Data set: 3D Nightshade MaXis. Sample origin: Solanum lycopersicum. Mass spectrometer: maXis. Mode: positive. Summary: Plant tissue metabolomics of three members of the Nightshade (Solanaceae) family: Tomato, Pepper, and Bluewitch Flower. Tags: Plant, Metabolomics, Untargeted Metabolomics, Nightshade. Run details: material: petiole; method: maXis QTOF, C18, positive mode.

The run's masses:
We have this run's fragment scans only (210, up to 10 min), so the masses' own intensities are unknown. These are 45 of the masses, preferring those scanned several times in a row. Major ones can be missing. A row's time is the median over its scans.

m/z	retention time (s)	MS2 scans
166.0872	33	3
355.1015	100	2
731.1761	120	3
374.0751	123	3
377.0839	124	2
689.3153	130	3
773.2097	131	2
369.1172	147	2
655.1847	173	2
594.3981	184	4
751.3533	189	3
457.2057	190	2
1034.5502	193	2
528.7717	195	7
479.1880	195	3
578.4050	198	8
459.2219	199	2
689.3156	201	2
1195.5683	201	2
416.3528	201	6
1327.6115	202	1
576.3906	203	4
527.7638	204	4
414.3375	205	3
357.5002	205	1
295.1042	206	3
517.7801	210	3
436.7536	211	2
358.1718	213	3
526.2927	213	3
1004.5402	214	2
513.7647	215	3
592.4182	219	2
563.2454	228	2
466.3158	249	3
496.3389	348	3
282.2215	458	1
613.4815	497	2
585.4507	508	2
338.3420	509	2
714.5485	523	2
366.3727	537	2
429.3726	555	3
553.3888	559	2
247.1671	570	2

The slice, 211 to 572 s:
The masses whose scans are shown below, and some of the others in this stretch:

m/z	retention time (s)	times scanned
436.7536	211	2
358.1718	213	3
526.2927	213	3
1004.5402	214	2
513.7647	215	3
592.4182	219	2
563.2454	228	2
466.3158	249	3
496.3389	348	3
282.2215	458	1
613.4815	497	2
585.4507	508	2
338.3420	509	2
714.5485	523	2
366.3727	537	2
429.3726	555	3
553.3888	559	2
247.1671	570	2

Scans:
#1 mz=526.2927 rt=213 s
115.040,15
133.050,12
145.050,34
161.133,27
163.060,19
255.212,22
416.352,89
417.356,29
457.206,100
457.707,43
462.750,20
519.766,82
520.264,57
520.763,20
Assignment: Low-mass fragments fit 161.133 C12H17+. No formula scored well. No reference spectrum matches.

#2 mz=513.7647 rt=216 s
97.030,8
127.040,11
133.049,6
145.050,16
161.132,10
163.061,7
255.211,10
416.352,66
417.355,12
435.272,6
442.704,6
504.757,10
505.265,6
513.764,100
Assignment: Low-mass fragments fit 161.132 C12H17+, 97.030 C5H5O2+. No formula scored well. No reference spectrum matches.

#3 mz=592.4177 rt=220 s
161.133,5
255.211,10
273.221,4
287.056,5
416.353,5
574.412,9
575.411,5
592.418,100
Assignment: C34H58NO7+; most likely C34H57NO7 as [M+H]+. No structure assigned. A better scan would help confirm this.
Peak formulas, by exact mass:
592.418 = C34H58NO7+ (precursor)
574.412 = C34H56NO6+
416.353 = C27H46NO2+
273.221 = C19H29O+
255.211 = C19H27+
161.133 = C12H17+
Ranked candidates for C34H57NO7 [M+H]+:
CC1CCC2(OC3CC4C5CCC6CC(OC7OC(CO)C(O)C(O)C7O)CCC6(C)C5CCC4(C)C3C2C)N(C)C1 (in silico): 15%
not listed: 85%

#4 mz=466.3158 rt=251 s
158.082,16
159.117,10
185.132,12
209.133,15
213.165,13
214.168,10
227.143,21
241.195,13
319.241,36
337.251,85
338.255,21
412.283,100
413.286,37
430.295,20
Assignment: Likely glycocholic acid, CC(CCC(=O)NCC(=O)O)C1CCC2C3C(O)CC4CC(O)CCC4(C)C3CC(O)C12C (C26H43NO6, [M+H]+).
Peak formulas, by exact mass:
430.295 = C26H40NO4+
412.283 = C26H38NO3+
337.251 = C24H33O+
319.241 = C24H31+
241.195 = C18H25+
227.143 = C16H19O+
213.165 = C16H21+
209.133 = C16H17+
185.132 = C14H17+
159.117 = C12H15+
158.082 = C7H12NO3+ from *C(C)CCC(=O)NCC(=O)O
Ranked candidates for C26H43NO6 [M+H]+:
glycocholic acid, CC(CCC(=O)NCC(=O)O)C1CCC2C3C(O)CC4CC(O)CCC4(C)C3CC(O)C12C: 87%
not listed: 13%

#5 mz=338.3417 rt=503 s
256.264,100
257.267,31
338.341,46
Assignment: Likely N-cyclohexylhexadecanamide, CCCCCCCCCCCCCCCC(=O)NC1CCCCC1 or a close isomer (C22H43NO, [M+H]+).
Peak formulas, by exact mass:
338.341 = C22H44NO+ (precursor)
256.264 = C16H34NO+

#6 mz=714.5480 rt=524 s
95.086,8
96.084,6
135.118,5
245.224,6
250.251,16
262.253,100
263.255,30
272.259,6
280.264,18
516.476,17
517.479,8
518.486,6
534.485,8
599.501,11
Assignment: Tentatively the lipid HexCer 34:2;O3 (C40H75NO9, [M+H]+).
Peak formulas, by exact mass:
599.501 = C39H67O4+
534.485 = C34H64NO3+
516.476 = C34H62NO2+
280.264 = C18H34NO+
272.259 = C16H34NO2+
262.253 = C18H32N+
250.251 = C17H32N+
135.118 = C10H15+
95.086 = C7H11+

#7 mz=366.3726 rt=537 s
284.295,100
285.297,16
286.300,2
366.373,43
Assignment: Tentatively N-cyclohexyloctadecanamide, CCCCCCCCCCCCCCCCCC(=O)NC1CCCCC1 or a related isomer (C24H47NO, [M+H]+).
Peak formulas, by exact mass:
366.373 = C24H48NO+ (precursor)
284.295 = C18H38NO+

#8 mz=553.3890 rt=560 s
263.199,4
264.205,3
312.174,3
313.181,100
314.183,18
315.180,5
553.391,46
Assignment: C30H58NaO5S+; most likely C30H58O5S as [M+Na]+. No structure assigned.
Ranked candidates for C30H58O5S [M+Na]+:
Didodecyl 3,3'-sulphinylbispropionate, CCCCCCCCCCCCOC(=O)CC[S+]([O-])CCC(=O)OCCCCCCCCCCCC: 37%
not listed: 63%

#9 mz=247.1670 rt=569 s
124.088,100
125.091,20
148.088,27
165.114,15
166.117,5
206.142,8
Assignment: Tentative composition C12H19N6+.
Peak formulas, by exact mass:
206.142 = C10H16N5+
165.114 = C8H13N4+
148.088 = C8H10N3+
124.088 = C6H10N3+

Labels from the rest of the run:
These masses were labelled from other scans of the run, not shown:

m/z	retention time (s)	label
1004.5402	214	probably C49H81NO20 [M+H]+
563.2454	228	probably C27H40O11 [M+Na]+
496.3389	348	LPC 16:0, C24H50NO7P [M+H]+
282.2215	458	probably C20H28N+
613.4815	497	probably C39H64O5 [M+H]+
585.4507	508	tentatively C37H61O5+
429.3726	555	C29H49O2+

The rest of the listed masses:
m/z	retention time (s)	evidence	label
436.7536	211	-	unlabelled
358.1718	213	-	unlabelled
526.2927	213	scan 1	unlabelled
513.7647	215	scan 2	unlabelled
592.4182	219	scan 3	probably C34H57NO7 [M+H]+
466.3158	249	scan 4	likely glycocholic acid, C26H43NO6 [M+H]+
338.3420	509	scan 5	likely N-cyclohexylhexadecanamide or an isomer, C22H43NO [M+H]+, usually a lab contaminant
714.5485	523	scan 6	tentatively HexCer 34:2;O3, C40H75NO9 [M+H]+
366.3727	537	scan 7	tentatively N-cyclohexyloctadecanamide or an isomer, C24H47NO [M+H]+, usually a lab contaminant
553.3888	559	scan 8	probably C30H58O5S [M+Na]+
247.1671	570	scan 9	tentatively C12H19N6+